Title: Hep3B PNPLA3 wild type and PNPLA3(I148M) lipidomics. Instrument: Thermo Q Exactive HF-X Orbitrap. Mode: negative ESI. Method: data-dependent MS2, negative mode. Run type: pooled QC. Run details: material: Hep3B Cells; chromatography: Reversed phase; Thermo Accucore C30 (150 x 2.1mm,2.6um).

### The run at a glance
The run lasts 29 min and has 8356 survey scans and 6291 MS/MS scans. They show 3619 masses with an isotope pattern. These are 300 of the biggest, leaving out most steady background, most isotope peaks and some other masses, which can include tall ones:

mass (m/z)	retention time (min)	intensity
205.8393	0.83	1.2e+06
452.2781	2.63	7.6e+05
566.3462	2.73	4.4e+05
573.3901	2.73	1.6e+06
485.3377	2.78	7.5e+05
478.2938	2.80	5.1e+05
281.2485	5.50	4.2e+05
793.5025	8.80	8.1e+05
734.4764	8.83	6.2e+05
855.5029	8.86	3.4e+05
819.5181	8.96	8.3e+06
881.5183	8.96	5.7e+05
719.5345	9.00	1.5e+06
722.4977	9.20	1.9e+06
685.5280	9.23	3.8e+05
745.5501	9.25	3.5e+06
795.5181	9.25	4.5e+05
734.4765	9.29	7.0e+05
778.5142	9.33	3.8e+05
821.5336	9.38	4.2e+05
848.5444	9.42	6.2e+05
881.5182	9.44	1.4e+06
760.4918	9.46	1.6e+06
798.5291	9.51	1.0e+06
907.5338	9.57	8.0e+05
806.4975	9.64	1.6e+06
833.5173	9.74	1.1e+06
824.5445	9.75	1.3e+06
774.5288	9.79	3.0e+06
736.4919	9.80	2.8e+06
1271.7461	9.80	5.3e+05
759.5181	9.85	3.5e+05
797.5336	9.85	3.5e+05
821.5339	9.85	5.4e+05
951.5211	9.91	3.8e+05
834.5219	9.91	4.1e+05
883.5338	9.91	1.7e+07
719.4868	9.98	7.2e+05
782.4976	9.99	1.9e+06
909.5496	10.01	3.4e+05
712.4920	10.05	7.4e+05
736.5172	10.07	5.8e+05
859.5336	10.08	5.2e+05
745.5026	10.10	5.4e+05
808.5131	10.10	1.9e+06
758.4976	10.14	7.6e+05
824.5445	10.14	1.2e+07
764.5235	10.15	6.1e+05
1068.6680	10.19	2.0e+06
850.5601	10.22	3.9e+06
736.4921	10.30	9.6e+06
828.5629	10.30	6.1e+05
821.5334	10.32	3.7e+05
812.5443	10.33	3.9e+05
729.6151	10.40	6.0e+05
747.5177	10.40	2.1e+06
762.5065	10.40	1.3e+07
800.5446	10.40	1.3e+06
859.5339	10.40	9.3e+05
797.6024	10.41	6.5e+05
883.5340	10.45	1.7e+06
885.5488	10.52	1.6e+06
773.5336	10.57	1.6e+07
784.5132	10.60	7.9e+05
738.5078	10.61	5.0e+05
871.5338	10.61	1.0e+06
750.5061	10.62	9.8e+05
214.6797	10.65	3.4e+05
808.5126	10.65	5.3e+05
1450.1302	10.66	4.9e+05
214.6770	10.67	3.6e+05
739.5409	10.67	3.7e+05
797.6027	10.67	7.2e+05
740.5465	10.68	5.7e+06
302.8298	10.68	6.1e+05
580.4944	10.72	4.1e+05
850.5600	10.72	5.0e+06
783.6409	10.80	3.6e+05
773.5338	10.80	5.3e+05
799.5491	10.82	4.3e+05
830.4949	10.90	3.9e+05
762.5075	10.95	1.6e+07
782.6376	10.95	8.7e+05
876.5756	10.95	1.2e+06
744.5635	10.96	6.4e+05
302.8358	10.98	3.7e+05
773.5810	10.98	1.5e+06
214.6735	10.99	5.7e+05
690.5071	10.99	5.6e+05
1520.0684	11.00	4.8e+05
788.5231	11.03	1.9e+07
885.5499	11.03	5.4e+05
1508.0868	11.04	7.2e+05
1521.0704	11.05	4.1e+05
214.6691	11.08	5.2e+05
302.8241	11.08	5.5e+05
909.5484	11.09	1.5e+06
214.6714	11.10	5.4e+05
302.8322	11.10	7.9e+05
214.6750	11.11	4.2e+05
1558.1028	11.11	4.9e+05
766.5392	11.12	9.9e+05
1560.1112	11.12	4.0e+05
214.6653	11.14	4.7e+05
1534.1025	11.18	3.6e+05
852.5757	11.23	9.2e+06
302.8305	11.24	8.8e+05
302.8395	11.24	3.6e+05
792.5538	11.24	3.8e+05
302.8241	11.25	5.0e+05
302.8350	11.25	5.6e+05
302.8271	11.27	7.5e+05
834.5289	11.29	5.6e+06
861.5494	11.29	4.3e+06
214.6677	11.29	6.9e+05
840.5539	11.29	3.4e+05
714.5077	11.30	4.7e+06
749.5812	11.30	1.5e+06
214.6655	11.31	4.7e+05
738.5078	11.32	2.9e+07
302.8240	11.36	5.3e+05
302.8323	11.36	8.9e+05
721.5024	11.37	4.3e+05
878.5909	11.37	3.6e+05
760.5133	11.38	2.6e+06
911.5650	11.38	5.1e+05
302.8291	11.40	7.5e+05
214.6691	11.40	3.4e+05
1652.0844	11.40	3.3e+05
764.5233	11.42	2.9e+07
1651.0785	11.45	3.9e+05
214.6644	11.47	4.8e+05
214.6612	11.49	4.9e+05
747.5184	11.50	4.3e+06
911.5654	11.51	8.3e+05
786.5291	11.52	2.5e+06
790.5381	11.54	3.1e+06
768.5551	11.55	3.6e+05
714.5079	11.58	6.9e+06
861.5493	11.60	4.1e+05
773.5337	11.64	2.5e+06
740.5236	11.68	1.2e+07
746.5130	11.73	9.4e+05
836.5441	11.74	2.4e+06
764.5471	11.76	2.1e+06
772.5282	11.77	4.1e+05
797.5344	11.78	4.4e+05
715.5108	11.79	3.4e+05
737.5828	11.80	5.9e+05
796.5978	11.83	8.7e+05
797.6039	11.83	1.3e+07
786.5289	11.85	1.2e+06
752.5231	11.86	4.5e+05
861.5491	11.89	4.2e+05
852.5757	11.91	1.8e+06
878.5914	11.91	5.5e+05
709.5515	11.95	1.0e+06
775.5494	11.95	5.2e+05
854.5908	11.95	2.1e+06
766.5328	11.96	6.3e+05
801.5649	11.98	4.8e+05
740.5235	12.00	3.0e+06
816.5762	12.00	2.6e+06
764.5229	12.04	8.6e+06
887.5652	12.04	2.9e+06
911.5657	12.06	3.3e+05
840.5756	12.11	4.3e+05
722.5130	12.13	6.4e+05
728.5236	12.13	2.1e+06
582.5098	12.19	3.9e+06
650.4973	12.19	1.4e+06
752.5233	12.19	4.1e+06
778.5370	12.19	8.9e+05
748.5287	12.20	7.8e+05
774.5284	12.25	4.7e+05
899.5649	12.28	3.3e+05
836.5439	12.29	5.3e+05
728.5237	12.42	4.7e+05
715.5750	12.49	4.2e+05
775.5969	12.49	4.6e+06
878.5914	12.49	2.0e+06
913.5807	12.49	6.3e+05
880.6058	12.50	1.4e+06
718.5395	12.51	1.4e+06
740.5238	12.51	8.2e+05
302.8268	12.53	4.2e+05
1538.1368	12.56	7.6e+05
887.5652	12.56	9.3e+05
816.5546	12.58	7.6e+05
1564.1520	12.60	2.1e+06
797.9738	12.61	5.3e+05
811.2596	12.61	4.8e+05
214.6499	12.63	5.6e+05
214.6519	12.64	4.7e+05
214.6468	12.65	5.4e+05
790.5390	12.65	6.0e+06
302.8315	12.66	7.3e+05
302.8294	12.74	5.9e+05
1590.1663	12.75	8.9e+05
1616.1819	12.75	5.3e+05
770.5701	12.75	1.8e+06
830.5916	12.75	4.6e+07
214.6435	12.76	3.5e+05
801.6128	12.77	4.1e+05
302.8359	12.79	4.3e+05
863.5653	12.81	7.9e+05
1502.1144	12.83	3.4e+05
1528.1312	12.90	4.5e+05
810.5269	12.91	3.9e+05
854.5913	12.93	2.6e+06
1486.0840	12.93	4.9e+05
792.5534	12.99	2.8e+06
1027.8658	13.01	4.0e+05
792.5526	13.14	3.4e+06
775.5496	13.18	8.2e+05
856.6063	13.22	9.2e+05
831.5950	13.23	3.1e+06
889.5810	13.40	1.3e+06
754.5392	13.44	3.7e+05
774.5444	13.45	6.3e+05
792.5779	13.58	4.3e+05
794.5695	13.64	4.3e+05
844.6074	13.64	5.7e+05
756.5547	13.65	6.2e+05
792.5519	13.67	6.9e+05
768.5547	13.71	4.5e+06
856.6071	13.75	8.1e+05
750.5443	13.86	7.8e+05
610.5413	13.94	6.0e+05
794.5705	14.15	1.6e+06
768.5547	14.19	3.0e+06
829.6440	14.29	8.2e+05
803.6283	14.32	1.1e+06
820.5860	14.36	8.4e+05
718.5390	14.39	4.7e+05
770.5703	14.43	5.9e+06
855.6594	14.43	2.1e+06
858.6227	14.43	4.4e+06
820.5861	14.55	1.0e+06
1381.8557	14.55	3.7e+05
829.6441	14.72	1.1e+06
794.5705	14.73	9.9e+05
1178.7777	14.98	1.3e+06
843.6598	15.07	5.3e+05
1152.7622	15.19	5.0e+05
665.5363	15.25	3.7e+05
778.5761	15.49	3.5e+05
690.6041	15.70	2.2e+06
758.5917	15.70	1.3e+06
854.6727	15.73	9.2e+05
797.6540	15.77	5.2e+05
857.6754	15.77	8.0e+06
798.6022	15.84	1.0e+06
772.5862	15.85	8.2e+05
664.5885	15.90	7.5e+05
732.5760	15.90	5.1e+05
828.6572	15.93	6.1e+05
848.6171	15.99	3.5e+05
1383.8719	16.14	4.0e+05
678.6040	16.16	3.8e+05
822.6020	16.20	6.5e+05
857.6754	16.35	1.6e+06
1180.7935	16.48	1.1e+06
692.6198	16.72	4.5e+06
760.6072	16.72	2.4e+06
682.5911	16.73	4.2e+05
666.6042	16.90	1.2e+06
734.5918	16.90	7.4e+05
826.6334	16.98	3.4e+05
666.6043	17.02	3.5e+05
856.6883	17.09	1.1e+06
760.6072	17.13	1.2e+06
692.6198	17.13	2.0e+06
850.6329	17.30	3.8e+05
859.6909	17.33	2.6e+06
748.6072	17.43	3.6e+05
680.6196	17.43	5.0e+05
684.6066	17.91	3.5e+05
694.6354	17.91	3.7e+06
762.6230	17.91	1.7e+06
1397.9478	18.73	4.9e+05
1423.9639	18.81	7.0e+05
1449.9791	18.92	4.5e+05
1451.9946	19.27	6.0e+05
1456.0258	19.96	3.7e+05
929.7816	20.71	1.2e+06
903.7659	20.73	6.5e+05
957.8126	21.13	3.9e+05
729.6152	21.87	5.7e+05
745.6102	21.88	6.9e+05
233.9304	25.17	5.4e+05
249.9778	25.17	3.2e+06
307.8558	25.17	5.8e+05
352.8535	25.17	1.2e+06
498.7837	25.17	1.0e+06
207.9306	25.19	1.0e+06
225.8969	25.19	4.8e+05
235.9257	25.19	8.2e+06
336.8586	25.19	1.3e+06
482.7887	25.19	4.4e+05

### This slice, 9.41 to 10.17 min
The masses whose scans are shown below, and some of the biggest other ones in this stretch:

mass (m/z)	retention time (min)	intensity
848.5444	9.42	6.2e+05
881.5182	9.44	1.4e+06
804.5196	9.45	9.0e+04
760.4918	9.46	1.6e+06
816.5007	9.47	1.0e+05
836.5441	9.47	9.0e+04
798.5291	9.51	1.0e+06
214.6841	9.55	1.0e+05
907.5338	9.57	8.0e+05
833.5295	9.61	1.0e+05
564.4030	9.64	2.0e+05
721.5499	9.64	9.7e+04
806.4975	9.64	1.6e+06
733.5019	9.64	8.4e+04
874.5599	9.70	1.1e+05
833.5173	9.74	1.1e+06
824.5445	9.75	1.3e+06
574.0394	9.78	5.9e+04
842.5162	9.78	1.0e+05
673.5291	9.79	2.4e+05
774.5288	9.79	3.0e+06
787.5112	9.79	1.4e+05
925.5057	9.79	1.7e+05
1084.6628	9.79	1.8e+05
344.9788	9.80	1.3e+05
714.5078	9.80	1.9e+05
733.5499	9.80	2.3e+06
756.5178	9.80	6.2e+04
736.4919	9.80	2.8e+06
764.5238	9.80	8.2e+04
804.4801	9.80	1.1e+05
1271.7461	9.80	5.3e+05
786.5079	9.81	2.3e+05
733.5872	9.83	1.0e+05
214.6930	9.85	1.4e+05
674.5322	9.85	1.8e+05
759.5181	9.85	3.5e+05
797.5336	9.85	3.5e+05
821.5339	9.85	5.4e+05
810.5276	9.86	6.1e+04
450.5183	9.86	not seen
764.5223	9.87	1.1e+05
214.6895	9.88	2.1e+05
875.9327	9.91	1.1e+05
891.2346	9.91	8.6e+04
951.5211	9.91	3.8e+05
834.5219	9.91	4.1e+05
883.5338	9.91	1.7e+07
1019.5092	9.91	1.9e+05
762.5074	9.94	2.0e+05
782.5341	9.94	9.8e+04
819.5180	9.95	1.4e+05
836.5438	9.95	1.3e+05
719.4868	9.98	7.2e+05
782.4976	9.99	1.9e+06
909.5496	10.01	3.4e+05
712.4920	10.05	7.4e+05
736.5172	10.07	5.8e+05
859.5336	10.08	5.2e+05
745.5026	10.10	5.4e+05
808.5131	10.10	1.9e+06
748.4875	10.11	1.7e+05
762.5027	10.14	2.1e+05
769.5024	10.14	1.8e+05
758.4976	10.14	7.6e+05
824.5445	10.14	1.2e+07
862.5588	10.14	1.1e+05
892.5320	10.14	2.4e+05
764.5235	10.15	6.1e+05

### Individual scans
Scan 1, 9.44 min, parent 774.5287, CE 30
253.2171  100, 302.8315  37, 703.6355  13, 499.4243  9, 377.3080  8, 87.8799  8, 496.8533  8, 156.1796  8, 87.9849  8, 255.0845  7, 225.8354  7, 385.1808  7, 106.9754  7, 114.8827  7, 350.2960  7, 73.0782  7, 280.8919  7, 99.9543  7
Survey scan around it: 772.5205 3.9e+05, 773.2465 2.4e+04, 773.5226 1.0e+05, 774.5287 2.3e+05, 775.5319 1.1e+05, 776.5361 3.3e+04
Likely the lipid PC 32:2 (C40H76NO8P, [M+HCOO]-).
Peak assignments:
  253.2171 = C16H29O2-
  385.1808 = C26H25O3-

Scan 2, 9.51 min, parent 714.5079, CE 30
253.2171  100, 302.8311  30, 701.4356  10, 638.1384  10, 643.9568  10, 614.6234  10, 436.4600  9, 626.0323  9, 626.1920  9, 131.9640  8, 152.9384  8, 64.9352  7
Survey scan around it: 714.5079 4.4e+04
Ion C39H73NO8P-, likely [M-H]- of C39H74NO8P; structure open. Likely class: Glycerophospholipids.
Peak assignments:
  253.2171 = C16H29O2-

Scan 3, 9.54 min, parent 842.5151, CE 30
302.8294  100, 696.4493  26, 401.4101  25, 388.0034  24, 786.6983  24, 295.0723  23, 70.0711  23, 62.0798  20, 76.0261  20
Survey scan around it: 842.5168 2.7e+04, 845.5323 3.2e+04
Elutes with scan 1, and together they fit one molecule, C40H76NO8P, as [M+HCOO]- there and [M+HCOO+HCOONa]- here. That would make the ion C42H78NNaO12P-.

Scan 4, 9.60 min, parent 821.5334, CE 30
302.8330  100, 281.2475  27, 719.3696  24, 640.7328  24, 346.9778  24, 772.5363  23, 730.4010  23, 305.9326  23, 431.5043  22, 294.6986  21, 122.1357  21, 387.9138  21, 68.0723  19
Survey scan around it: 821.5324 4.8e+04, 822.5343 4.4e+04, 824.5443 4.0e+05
Tentative composition C46H78O10P-. Some main peaks are unassigned, so the spectrum may be mixed.

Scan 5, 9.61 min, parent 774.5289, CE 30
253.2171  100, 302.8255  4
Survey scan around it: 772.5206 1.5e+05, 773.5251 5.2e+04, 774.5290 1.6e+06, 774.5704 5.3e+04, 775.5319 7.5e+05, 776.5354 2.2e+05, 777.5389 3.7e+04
Level 3: C40H76NO8P | [M+HCOO]- | PC 16:1_16:1 or isomer.
Peak assignments:
  253.2171 = C16H29O2-

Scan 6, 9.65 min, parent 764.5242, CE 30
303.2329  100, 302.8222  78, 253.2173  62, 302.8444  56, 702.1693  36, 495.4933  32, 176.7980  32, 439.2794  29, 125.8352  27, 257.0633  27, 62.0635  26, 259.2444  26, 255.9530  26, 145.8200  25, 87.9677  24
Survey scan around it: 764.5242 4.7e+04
Tentatively the lipid PE 38:5 (C43H76NO8P, [M-H]-). Some main peaks are unassigned, so the spectrum may be mixed.

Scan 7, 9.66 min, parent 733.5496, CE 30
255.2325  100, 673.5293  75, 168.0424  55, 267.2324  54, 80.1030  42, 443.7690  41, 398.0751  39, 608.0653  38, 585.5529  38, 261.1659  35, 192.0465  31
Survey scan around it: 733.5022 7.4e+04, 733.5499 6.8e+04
Likely the lipid PE-Cer 35:1;O2 (C37H75N2O6P, [M+CH3COO]-). The spectrum may be mixed.
Peak assignments:
  168.0424 = C4H11NO4P-
  255.2325 = C16H31O2-
  267.2324 = C17H31O2-
  673.5293 = C37H74N2O6P- (loss of C2H4O2)

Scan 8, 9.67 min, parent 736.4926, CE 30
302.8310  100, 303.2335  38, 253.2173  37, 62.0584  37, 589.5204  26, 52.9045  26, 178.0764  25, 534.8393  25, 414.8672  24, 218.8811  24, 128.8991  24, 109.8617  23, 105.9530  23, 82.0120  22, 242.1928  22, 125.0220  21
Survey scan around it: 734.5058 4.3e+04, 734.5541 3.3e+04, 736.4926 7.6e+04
Comes out with scan 2, and together they fit one molecule, C39H74NO8P, as [M-H]- there and [M+Na-2H]- here. Going by this scan only: The ion is C41H71NO8P-. This scan alone may not settle the call. Some main peaks are unassigned, so the spectrum may be mixed.

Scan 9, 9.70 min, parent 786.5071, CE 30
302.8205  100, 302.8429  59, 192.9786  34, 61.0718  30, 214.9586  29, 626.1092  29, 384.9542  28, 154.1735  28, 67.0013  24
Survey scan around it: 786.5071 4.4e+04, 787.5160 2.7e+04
Appears at about the same time as scan 6, and together they fit one molecule, C43H76NO8P, as [M-H]- there and [M+Na-2H]- here. Going by this scan only: Tentative composition C45H73NO8P-. This scan alone may not settle the call. Some main peaks are unassigned, so the spectrum may be mixed.

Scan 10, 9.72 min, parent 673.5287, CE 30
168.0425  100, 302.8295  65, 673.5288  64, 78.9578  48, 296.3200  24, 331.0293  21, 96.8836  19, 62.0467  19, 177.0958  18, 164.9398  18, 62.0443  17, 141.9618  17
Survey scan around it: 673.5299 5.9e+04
Elutes with scan 7, and the two masses fit one molecule, C37H75N2O6P, as [M+CH3COO]- there and [M-H]- here. So this ion is probably C37H74N2O6P-.

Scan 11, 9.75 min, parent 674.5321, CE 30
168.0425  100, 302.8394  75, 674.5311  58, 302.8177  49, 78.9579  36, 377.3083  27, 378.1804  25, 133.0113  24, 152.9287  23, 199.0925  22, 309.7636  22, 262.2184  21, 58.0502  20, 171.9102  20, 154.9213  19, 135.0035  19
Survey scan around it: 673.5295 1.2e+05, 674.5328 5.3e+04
Tentative composition C37H74N2O6P-. The selected precursor is its M+1 isotope peak.

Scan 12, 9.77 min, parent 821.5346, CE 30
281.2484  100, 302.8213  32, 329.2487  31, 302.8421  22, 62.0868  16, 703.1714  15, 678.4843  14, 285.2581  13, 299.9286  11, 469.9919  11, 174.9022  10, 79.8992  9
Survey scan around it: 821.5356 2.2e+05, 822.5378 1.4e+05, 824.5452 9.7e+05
The ion is C46H78O10P-. Likely class: Glycerophospholipids.
Peak assignments:
  281.2484 = C18H33O2-
  285.2581 = C21H33-
  329.2487 = C22H33O2-

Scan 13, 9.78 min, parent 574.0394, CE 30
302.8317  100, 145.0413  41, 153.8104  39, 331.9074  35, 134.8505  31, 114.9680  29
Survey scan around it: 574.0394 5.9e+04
Reads as inorganic or metal-containing ion.

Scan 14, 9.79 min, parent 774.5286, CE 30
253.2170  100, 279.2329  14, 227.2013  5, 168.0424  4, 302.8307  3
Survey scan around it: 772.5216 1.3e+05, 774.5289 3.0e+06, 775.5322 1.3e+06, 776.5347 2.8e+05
[M+HCOO]- of C40H76NO8P. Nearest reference: PC 16:1_16:1; the fit is partial. Double-bond positions are not determined. Compound class: phosphatidylcholine.
Peak assignments:
  168.0424 = C4H11NO4P-
  227.2013 = C14H27O2-
  253.2170 = C16H29O2-
  279.2329 = C18H31O2-

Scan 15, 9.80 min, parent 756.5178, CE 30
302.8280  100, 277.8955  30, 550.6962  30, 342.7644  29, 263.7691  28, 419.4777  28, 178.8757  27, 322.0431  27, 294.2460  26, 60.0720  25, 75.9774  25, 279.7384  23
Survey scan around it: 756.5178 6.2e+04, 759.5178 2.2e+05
Tentative composition C41H75NO9P-. This ion alone may not settle the call. Some main peaks are unassigned, so the spectrum may be mixed.

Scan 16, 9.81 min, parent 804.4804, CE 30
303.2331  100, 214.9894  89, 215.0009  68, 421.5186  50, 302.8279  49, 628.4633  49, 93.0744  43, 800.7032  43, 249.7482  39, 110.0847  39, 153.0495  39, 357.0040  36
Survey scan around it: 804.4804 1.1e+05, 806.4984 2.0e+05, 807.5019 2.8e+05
Tentative composition C42H72NNaO10P-. This ion alone may not settle the call.

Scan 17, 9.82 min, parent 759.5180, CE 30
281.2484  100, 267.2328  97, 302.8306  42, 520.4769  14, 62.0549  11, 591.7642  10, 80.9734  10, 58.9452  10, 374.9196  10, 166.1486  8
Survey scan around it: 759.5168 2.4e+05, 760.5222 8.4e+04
Ion C41H76O10P-, likely [M-H]- of C41H77O10P; structure open. Likely class: Glycerophospholipids.
Peak assignments:
  267.2328 = C17H31O2-
  281.2484 = C18H33O2-

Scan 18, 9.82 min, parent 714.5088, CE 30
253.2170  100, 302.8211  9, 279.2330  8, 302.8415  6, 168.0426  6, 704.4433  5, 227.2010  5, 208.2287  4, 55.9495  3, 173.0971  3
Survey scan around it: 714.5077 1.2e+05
Ion C39H73NO8P-, likely [M-H]- of C39H74NO8P; structure open. Likely class: Glycerophospholipids.
Peak assignments:
  168.0426 = C4H11NO4P-
  227.2010 = C14H27O2-
  253.2170 = C16H29O2-
  279.2330 = C18H31O2-
Possible structures for C39H74NO8P [M-H]- (probability):
  CCCCCCC=CCCCCCCCC(=O)OCC(COP(=O)(O)OCCN(C)C)OC(=O)CCCCCCCC=CCCCCCC: 22%
  not listed: 78%

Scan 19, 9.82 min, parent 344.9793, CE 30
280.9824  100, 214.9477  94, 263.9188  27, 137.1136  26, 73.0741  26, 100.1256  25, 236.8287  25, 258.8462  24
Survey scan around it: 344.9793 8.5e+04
Reads as inorganic or metal-containing ion.

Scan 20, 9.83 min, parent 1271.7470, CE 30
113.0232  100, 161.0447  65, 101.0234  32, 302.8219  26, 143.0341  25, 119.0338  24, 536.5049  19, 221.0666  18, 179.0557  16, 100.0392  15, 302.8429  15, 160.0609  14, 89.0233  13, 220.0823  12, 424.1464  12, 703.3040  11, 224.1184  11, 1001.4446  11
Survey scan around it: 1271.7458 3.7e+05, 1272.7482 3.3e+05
Tentative composition C61H111N2O25-.

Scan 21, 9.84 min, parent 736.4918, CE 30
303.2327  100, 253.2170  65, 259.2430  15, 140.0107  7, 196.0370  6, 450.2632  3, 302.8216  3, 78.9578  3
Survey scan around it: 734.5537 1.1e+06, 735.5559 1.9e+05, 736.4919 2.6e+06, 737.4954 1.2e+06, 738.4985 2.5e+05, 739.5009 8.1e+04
This mass peaks at the same time as that of scan 2, and together they fit one molecule, C39H74NO8P, as [M-H]- there and [M+Na-2H]- here. Going by this scan only: The fragments point to phosphatidylethanolamine: PE 16:1_20:4, C41H72NO8P, [M-H]-.
Peak assignments:
  140.0107 = C2H7NO4P-
  196.0370 = C5H11NO5P-
  253.2170 = C16H29O2-
  259.2430 = C19H31-
  303.2327 = C20H31O2-

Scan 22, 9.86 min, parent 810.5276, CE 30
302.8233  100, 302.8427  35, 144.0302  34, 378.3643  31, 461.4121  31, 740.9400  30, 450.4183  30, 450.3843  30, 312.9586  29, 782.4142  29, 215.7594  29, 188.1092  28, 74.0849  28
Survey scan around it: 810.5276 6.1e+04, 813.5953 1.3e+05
Tentative composition C44H77NO10P-. This ion alone may not settle the call. Some main peaks are unassigned, so the spectrum may be mixed.

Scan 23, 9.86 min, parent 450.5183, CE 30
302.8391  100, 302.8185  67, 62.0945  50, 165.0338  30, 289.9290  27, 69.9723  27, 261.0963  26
Reads as inorganic or metal-containing ion.

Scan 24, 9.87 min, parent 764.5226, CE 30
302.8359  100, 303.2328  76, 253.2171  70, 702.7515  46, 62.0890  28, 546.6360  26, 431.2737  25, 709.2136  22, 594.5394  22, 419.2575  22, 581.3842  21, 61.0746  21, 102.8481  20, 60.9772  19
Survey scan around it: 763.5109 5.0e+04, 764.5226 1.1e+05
Tentative composition C43H75NO8P-. Some main peaks are unassigned, so the spectrum may be mixed.

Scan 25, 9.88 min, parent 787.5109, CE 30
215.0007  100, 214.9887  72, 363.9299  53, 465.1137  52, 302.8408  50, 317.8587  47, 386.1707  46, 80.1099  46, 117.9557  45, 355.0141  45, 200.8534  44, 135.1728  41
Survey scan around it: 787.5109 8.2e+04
Tentative composition C45H73NO8P-. The selected precursor is its M+1 isotope peak.

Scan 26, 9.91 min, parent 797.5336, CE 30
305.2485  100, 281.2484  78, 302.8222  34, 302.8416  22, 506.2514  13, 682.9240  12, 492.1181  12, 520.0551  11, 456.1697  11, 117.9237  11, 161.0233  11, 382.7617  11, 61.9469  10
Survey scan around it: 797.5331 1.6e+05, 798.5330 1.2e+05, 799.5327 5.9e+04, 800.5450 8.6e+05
Ion C44H78O10P-, likely [M-H]- of C44H79O10P; structure open.
Peak assignments:
  161.0233 = C9H5O3-
  281.2484 = C18H33O2-
  305.2485 = C20H33O2-

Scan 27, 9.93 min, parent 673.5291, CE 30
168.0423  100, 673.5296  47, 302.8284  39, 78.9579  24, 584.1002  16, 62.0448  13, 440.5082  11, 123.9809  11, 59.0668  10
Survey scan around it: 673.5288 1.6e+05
This mass peaks at the same time as that of scan 7, and the two masses fit one molecule, C37H75N2O6P, as [M+CH3COO]- there and [M-H]- here. The ion is then C37H74N2O6P-.
Peak assignments:
  123.9809 = CH3NO4P-
  168.0423 = C4H11NO4P-
  673.5296 = precursor

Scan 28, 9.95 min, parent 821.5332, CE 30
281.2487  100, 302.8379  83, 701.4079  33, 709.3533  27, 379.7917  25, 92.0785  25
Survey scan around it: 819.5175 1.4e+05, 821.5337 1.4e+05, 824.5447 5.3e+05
The ion is C46H78O10P-. This scan alone may not settle the call. Some main peaks are unassigned, so the spectrum may be mixed.

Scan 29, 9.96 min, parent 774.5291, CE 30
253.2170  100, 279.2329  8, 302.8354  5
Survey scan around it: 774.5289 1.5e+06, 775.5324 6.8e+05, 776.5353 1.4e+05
Level 3: C40H76NO8P | [M+HCOO]- | PC 16:1_16:1 or isomer. Chain lengths come from the fragments; sn-positions and double-bond positions are open. Belongs to phosphatidylcholine.
Peak assignments:
  253.2170 = C16H29O2-
  279.2329 = C18H31O2-

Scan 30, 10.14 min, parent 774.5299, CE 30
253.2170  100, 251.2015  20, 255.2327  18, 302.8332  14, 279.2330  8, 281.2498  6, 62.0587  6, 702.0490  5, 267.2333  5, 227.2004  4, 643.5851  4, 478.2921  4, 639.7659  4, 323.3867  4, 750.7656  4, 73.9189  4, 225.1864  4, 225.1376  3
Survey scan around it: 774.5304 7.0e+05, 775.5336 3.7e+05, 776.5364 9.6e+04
Likely the lipid PC 32:2 (C40H76NO8P, [M+HCOO]-).
Peak assignments:
  251.2015 = C16H27O2-
  253.2170 = C16H29O2-
  255.2327 = C16H31O2-
  267.2333 = C17H31O2-
  279.2330 = C18H31O2-

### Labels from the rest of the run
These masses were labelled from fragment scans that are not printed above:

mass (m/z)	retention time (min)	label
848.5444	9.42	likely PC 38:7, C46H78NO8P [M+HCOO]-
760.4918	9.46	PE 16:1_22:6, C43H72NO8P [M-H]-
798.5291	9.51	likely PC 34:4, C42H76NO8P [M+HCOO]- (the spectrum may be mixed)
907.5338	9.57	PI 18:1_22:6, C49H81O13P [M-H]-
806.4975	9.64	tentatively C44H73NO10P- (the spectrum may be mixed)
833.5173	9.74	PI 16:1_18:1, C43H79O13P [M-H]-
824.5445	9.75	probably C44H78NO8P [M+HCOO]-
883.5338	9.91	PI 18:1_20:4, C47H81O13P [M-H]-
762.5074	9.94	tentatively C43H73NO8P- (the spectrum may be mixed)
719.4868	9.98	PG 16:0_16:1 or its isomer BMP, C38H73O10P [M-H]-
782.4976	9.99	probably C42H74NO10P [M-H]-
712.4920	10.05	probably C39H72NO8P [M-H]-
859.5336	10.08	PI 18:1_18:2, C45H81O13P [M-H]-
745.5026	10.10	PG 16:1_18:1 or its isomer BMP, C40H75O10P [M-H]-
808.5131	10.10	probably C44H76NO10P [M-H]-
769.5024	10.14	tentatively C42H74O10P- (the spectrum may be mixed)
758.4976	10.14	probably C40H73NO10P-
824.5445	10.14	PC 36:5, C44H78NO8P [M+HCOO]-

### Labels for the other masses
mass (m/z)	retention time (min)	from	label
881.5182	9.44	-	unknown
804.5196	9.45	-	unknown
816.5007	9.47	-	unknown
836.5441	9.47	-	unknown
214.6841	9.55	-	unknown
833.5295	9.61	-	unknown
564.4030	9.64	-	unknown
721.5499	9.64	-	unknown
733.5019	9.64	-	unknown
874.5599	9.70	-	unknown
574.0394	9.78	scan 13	probably an inorganic or metal-containing ion
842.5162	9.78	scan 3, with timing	probably [M+HCOO+HCOONa]- of the molecule that gives 774.5288 (likely PC 32:2)
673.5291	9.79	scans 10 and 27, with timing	probably [M-H]- of the molecule that gives 733.5499 (likely PE-Cer 35:1;O2)
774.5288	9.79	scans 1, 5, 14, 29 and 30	likely PC 32:2, C40H76NO8P [M+HCOO]-
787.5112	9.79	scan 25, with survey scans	probably an isotope peak of 786.5079
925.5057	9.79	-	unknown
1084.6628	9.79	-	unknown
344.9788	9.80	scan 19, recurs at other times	probably an inorganic or metal-containing ion (perhaps background, or a peak's tail)
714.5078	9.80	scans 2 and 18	probably C39H74NO8P [M-H]-
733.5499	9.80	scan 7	likely PE-Cer 35:1;O2, C37H75N2O6P [M+CH3COO]- (the spectrum may be mixed)
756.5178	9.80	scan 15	tentatively C41H75NO9P- (the spectrum may be mixed)
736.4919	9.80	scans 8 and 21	PE 16:1_20:4, C41H72NO8P [M-H]-
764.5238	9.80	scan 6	tentatively PE 38:5, C43H76NO8P [M-H]- (the spectrum may be mixed)
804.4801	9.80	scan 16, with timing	probably [M-H+HCOONa]- of the molecule that gives 736.4919 (PE 16:1_20:4)
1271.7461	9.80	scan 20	tentatively C61H111N2O25-
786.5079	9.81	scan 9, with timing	tentatively C45H73NO8P- (the spectrum may be mixed), though it may just be [M+Na-2H]- of the molecule that gives 764.5238 (tentatively PE 38:5)
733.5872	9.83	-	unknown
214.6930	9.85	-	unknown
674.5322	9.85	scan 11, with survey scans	probably an isotope peak of 673.5291
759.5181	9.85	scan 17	probably C41H77O10P [M-H]-
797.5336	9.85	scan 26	probably C44H79O10P [M-H]-
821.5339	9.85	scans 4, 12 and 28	tentatively C46H78O10P- (the spectrum may be mixed)
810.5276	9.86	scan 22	tentatively C44H77NO10P- (the spectrum may be mixed)
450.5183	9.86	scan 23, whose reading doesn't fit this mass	unknown
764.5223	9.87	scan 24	tentatively C43H75NO8P- (the spectrum may be mixed)
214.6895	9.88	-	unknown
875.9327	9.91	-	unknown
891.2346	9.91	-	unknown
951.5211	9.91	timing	probably [M-H+HCOONa]- of the molecule that gives 883.5338 (PI 18:1_20:4)
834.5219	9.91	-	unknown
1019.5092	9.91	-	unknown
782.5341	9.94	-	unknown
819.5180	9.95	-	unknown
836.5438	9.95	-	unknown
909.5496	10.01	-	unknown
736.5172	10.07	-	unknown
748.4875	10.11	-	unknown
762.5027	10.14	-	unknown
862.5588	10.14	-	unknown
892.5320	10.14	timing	probably [M+HCOO+HCOONa]- of the molecule that gives 824.5445 (PC 36:5)
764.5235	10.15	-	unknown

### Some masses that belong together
- At 9.79 min, 2 masses probably come from one molecule, likely PC 32:2 (C40H76NO8P): 774.5288 [M+HCOO]- and 842.5162 [M+HCOO+HCOONa]-.
- At 9.80 min, 2 masses probably come from one molecule, likely PE-Cer 35:1;O2 (C37H75N2O6P): 733.5499 [M+CH3COO]- and 673.5291 [M-H]-.
- At 9.80 min, 2 masses probably come from one molecule, PE 16:1_20:4 (C41H72NO8P): 736.4919 [M-H]- and 804.4801 [M-H+HCOONa]-.
- At 9.91 min, 2 masses probably come from one molecule, PI 18:1_20:4 (C47H81O13P): 883.5338 [M-H]- and 951.5211 [M-H+HCOONa]-.
- At 10.14 min, 2 masses probably come from one molecule, PC 36:5 (C44H78NO8P): 824.5445 [M+HCOO]- and 892.5320 [M+HCOO+HCOONa]-.